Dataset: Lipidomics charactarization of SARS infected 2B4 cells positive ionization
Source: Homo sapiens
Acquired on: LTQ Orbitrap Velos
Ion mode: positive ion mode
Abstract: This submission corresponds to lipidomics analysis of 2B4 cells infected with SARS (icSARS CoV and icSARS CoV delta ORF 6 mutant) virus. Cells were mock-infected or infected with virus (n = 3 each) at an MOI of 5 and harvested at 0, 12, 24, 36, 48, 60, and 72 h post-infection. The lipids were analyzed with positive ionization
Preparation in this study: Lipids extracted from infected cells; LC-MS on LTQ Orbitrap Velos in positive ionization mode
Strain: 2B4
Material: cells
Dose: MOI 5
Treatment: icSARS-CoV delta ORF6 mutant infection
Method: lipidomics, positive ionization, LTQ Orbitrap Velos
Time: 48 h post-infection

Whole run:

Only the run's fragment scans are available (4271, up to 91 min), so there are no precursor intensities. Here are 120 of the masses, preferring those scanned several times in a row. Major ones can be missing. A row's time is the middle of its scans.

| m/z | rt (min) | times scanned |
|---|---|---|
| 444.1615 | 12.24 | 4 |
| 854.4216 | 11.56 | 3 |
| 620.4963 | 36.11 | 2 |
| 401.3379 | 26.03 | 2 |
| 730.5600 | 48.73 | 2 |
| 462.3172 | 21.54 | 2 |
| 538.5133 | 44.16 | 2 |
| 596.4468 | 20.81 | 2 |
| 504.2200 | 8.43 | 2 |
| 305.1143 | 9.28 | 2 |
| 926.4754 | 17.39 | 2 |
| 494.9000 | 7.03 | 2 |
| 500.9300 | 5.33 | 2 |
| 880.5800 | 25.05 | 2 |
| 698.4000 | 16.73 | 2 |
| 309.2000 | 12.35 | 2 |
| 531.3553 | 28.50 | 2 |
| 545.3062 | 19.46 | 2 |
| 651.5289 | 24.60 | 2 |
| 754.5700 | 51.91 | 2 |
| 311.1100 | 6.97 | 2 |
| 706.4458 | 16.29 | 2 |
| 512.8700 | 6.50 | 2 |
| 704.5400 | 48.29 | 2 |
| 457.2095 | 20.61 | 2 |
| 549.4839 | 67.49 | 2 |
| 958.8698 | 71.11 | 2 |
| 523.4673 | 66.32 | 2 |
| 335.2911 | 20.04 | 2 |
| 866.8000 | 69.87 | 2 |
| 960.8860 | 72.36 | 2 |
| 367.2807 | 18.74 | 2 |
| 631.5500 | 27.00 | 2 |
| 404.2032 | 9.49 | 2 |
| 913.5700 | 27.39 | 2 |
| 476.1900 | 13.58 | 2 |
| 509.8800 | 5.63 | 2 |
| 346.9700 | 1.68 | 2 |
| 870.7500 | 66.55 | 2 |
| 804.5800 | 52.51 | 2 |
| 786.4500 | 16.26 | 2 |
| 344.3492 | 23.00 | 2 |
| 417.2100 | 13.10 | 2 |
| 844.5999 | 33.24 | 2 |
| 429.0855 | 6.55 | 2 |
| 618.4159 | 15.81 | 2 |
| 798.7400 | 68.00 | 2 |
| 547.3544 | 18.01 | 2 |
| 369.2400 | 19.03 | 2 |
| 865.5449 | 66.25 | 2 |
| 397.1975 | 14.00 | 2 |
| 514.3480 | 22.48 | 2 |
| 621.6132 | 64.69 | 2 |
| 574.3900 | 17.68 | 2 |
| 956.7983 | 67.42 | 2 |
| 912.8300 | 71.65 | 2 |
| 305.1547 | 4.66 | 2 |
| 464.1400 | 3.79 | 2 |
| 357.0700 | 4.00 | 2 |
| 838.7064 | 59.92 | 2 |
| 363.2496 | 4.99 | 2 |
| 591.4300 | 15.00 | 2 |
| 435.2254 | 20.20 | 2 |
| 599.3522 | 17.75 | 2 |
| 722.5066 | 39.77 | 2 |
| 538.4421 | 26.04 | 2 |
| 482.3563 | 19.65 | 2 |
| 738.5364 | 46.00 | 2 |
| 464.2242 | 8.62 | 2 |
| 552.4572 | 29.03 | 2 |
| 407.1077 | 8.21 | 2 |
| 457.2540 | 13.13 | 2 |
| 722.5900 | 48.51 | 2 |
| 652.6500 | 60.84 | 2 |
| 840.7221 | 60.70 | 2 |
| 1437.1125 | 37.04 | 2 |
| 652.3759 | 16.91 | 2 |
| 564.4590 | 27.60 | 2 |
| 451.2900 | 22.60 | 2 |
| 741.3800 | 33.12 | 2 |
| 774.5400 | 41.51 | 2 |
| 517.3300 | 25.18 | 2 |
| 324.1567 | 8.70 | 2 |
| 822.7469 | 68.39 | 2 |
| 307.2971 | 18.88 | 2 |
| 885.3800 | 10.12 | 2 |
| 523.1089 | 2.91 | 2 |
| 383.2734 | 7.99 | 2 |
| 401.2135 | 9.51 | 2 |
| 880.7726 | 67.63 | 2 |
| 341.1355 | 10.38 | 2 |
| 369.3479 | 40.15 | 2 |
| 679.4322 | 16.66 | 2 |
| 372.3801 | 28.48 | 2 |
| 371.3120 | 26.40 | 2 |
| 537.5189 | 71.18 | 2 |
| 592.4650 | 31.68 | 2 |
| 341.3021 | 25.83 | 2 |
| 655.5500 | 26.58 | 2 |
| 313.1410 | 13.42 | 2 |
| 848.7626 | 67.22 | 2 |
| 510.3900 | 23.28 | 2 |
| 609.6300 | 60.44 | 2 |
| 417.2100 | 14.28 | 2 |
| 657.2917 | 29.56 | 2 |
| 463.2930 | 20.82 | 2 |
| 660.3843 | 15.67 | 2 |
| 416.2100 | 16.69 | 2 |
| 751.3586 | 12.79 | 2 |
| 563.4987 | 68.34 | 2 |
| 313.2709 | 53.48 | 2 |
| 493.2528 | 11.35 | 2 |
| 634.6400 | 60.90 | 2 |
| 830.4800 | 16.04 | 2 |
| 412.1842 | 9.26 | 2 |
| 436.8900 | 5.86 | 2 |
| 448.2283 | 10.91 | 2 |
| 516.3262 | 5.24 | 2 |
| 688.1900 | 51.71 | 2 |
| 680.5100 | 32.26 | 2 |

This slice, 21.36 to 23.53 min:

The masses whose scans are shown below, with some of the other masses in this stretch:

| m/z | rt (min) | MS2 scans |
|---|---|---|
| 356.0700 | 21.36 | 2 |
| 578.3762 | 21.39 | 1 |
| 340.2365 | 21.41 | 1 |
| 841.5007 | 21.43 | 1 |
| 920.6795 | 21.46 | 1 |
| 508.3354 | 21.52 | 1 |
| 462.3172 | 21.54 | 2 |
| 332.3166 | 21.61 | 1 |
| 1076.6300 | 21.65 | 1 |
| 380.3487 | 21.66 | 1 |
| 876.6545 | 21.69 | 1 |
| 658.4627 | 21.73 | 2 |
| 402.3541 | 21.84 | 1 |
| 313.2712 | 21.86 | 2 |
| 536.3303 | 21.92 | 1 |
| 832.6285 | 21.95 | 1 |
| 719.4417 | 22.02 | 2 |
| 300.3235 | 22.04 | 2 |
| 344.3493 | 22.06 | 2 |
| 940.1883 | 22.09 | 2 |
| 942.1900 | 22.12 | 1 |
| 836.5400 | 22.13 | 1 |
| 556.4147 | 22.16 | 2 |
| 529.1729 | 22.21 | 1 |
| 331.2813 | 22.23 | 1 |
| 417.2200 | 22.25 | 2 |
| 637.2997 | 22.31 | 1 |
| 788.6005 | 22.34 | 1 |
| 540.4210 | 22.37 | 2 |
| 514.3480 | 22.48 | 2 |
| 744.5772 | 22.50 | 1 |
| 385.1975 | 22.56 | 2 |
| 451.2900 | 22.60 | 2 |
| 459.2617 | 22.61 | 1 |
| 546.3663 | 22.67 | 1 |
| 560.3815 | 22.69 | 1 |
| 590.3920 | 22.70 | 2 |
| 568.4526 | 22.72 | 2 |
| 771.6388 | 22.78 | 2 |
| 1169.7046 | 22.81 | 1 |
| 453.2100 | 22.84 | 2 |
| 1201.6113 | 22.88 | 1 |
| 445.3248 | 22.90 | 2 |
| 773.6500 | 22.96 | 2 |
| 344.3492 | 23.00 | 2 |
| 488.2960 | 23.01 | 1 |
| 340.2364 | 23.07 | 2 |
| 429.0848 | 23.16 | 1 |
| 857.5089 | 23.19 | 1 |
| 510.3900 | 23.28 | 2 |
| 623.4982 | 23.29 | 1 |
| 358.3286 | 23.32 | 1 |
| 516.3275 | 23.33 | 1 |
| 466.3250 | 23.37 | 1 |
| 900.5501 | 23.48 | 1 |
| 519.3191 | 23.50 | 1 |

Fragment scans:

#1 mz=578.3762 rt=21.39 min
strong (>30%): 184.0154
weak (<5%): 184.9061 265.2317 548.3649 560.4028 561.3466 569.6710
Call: Ion formula probably C31H57KNO6+. This ion alone may not settle the call. Estimated probability 0.52.
Annotated peaks:
  184.0154 C9H7KNO+

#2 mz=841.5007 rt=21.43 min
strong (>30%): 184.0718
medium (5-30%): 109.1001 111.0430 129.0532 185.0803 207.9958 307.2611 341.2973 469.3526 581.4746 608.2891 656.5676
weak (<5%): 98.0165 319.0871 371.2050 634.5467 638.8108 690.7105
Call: By mass alone: 129.0532 C6H9O3+, 111.0430 C6H7O2+, 109.1001 C8H13+. No confident formula. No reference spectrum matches.

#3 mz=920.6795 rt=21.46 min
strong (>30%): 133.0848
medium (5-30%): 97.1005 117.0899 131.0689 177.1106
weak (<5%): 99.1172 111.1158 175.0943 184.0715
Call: Likely formula C46H94O16 ([M+NH4]+, ion C46H98NO16+). Estimated probability 0.80.
Annotated peaks:
  177.1106 C8H17O4+
  133.0848 C6H13O3+
  131.0689 C6H11O3+
  117.0899 C6H13O2+
  111.1158 C8H15+
  97.1005 C7H13+
Possible structures for C46H94O16 [M+NH4]+ (probability):
  CCCCCCCCCCCCCCCCOCCOCCOCCOCCOCCOCCOCCOCCOCCOCCOCCOCCOCCOCCOCCO: 45%
  not listed: 55%

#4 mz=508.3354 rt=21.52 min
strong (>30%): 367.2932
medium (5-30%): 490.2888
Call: Ion formula probably C25H51NO7P+. Estimated probability 0.90.
Annotated peaks:
  367.2932 C19H44O4P+

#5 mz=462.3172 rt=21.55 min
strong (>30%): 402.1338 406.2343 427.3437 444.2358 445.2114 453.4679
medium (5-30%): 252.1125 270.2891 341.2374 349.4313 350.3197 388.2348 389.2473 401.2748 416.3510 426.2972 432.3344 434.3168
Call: Ion formula probably C27H44NO5+. This scan alone may not settle the call. Some main peaks are unassigned, so the spectrum may be mixed.

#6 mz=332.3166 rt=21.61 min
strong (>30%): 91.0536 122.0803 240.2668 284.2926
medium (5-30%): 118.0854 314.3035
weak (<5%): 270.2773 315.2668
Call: By mass alone: 122.0803 C4H12NO3+, 118.0854 C5H12NO2+, 91.0536 C7H7+. Possible markers: 91.0536 (benzyl or tropylium). No confident formula. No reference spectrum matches.

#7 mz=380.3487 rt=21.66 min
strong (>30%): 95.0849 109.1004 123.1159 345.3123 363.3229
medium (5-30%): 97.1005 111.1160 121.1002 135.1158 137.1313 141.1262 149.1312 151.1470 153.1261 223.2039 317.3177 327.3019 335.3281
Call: Likely formula C24H42O2 ([M+NH4]+, ion C24H46NO2+). Estimated probability 0.93.
Annotated peaks:
  363.3229 C24H43O2+
  345.3123 C24H41O+
  335.3281 C23H43O+
  327.3019 C24H39+
  317.3177 C23H41+
  223.2039 C15H27O+
  153.1261 C10H17O+
  151.1470 C11H19+
  149.1312 C11H17+
  141.1262 C9H17O+
  137.1313 C10H17+
  135.1158 C10H15+
  123.1159 C9H15+
  121.1002 C9H13+
  111.1160 C8H15+
  109.1004 C8H13+
  97.1005 C7H13+
  95.0849 C7H11+

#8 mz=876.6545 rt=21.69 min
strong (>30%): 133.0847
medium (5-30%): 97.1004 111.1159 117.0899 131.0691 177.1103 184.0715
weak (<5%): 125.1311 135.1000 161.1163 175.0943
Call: Likely formula C44H90O15 ([M+NH4]+, ion C44H94NO15+). Estimated probability 0.83.
Annotated peaks:
  177.1103 C8H17O4+
  133.0847 C6H13O3+
  131.0691 C6H11O3+
  117.0899 C6H13O2+
  111.1159 C8H15+
  97.1004 C7H13+
Possible structures for C44H90O15 [M+NH4]+ (probability):
  CCCCCCCCCCCCCCCCOCCOCCOCCOCCOCCOCCOCCOCCOCCOCCOCCOCCOCCOCCO: 48%
  not listed: 52%

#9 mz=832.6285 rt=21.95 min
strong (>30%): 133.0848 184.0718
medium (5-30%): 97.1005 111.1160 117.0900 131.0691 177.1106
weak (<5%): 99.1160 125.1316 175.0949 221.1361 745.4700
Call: By mass alone: 133.0848 C6H13O3+, 131.0691 C6H11O3+, 117.0900 C6H13O2+, 111.1160 C8H15+, 97.1005 C7H13+. Possible markers: 133.0848 (polyethylene glycol unit). No confident formula. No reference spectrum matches.

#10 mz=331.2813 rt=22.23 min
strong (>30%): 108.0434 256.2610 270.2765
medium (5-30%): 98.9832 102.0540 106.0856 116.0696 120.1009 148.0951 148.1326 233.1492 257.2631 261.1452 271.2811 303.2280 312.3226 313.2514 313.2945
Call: The ion is C19H39O4+. This scan alone may not settle the call.

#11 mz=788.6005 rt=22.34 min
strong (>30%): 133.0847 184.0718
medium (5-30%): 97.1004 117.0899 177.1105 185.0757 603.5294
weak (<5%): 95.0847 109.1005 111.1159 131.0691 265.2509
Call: By mass alone: 133.0847 C6H13O3+, 117.0899 C6H13O2+, 97.1004 C7H13+. Possible markers: 133.0847 (polyethylene glycol unit). No confident formula. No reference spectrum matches.

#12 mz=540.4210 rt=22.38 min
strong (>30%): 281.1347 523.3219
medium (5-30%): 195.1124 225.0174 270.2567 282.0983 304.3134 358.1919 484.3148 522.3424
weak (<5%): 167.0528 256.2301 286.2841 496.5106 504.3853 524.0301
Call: Ion formula probably C31H58NO6+.

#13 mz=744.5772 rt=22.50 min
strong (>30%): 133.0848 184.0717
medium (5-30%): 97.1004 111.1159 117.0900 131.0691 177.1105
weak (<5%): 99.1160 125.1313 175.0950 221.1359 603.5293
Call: By mass alone: 133.0848 C6H13O3+, 131.0691 C6H11O3+, 117.0900 C6H13O2+, 111.1159 C8H15+, 97.1004 C7H13+. Possible markers: 133.0848 (polyethylene glycol unit). No confident formula. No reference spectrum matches.

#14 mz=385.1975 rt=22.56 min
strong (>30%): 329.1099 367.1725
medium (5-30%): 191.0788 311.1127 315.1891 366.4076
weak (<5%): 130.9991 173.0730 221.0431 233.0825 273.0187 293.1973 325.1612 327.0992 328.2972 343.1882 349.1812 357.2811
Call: The ion is C23H29O5+. This scan alone may not settle the call. Some main peaks are unassigned, so the spectrum may be mixed.

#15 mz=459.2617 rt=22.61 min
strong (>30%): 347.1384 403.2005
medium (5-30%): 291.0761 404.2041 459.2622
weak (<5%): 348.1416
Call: Ion formula probably C27H40O4P+. Estimated probability 0.54.
Annotated peaks:
  459.2622 precursor
  403.2005 C23H32O4P+
  347.1384 C19H24O4P+
  291.0761 C15H16O4P+

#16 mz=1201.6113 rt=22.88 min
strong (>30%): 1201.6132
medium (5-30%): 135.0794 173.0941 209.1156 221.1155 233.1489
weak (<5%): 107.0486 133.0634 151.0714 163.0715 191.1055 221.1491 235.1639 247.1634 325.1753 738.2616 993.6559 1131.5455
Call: By mass alone: 135.0794 C9H11O+, 107.0486 C7H7O+. No confident formula. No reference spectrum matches.

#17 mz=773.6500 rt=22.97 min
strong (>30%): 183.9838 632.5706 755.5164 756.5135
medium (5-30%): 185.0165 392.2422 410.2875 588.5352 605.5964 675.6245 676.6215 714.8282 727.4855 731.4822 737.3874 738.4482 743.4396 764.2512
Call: The ion is C44H90N2O6P+. This scan alone may not settle the call. Some main peaks are unassigned, so the spectrum may be mixed.

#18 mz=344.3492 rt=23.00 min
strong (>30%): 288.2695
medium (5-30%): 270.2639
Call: Ion formula probably C21H46NO2+. Some main peaks are unassigned, so the spectrum may be mixed.

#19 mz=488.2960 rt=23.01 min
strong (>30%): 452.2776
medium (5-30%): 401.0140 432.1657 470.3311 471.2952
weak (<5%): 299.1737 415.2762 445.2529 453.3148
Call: Ion formula probably C28H42NO6+. This scan alone may not settle the call.

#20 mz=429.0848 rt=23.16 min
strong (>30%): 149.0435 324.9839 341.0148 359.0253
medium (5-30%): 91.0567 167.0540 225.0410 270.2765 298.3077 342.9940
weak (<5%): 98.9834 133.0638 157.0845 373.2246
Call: Reads as siloxane background ion. Estimated probability 0.95.

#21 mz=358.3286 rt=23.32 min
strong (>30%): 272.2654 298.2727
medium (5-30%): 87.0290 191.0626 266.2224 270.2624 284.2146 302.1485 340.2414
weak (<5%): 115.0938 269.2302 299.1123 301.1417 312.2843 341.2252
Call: Ion formula probably C21H44NO3+. Estimated probability 0.88.
Annotated peaks:
  298.2727 C18H36NO2+

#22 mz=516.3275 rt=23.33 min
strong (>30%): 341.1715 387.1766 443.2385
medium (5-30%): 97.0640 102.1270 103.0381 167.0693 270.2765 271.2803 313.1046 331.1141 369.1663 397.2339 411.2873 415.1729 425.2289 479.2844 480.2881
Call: Likely formula C30H42O6 ([M+NH4]+, ion C30H46NO6+). Estimated probability 0.80.
Annotated peaks:
  443.2385 C26H35O6+
  411.2873 C27H39O3+
  397.2339 C25H33O4+
  387.1766 C22H27O6+
  341.1715 C21H25O4+
  331.1141 C18H19O6+
  270.2765 C17H36NO+
  167.0693 C9H11O3+
  103.0381 C4H7O3+
  97.0640 C6H9O+

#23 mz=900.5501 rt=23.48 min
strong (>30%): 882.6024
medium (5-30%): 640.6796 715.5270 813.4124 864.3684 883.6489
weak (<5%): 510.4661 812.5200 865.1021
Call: Ion formula probably C47H83NO13P+. This ion alone may not settle the call.

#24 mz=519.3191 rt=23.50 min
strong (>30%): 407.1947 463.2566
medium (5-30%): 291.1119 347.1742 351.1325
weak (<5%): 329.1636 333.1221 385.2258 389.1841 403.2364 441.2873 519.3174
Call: Neutral losses: C4H8 to 463.2566. Candidate ion formulas, none certain: C30H48O5P+ 0.48. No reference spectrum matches.

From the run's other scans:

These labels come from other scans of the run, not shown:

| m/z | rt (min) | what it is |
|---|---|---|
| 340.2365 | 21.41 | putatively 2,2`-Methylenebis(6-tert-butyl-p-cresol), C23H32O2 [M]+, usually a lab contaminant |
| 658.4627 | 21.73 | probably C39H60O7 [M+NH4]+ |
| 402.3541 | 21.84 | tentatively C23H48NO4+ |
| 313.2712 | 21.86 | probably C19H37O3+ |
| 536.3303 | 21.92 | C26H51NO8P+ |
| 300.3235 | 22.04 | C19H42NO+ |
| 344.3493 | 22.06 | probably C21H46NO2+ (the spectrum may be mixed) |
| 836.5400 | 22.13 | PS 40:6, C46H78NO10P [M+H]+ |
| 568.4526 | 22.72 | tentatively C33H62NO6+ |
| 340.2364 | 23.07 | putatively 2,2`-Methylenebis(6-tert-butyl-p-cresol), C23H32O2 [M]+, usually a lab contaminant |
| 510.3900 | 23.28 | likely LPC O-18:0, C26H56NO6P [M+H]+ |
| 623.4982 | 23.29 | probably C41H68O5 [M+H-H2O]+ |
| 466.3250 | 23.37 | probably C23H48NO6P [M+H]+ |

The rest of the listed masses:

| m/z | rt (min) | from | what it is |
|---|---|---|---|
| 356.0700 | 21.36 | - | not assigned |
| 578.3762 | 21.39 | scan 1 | tentatively C31H57KNO6+ |
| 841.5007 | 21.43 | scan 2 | not assigned |
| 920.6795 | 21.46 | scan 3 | probably C46H94O16 [M+NH4]+ |
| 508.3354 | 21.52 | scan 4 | tentatively C25H51NO7P+ |
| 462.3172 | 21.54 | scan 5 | tentatively C27H44NO5+ (the spectrum may be mixed) |
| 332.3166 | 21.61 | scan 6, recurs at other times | not assigned (perhaps background, or a peak's tail) |
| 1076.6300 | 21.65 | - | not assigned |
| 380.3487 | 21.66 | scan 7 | probably C24H42O2 [M+NH4]+ |
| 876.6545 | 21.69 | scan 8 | probably C44H90O15 [M+NH4]+ |
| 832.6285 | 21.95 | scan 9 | not assigned |
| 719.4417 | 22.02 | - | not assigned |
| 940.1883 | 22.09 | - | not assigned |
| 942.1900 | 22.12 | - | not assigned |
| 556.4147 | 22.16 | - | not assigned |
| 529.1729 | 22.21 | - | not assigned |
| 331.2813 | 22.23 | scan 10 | probably C19H39O4+ |
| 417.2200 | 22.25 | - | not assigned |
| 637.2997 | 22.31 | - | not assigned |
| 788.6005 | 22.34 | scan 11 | not assigned |
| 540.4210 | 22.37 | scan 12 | tentatively C31H58NO6+ |
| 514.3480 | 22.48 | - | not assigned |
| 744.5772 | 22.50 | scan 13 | not assigned |
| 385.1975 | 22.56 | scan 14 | probably C23H29O5+ (the spectrum may be mixed) |
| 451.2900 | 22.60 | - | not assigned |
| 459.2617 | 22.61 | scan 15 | tentatively C27H40O4P+ |
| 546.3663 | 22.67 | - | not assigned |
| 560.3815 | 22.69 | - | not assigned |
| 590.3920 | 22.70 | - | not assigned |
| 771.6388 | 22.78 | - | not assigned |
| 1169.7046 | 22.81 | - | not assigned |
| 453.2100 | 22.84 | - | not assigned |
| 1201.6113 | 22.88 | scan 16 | not assigned |
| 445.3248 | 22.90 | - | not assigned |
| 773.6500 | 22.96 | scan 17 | probably C44H90N2O6P+ (the spectrum may be mixed) |
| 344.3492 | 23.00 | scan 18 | tentatively C21H46NO2+ (the spectrum may be mixed) |
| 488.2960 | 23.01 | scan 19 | tentatively C28H42NO6+ |
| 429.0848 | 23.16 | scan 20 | probably a siloxane background ion |
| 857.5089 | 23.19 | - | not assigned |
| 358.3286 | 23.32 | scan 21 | tentatively C21H44NO3+ |
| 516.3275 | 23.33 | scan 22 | probably C30H42O6 [M+NH4]+ |
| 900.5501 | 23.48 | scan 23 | tentatively C47H83NO13P+ |
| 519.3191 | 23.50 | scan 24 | not assigned |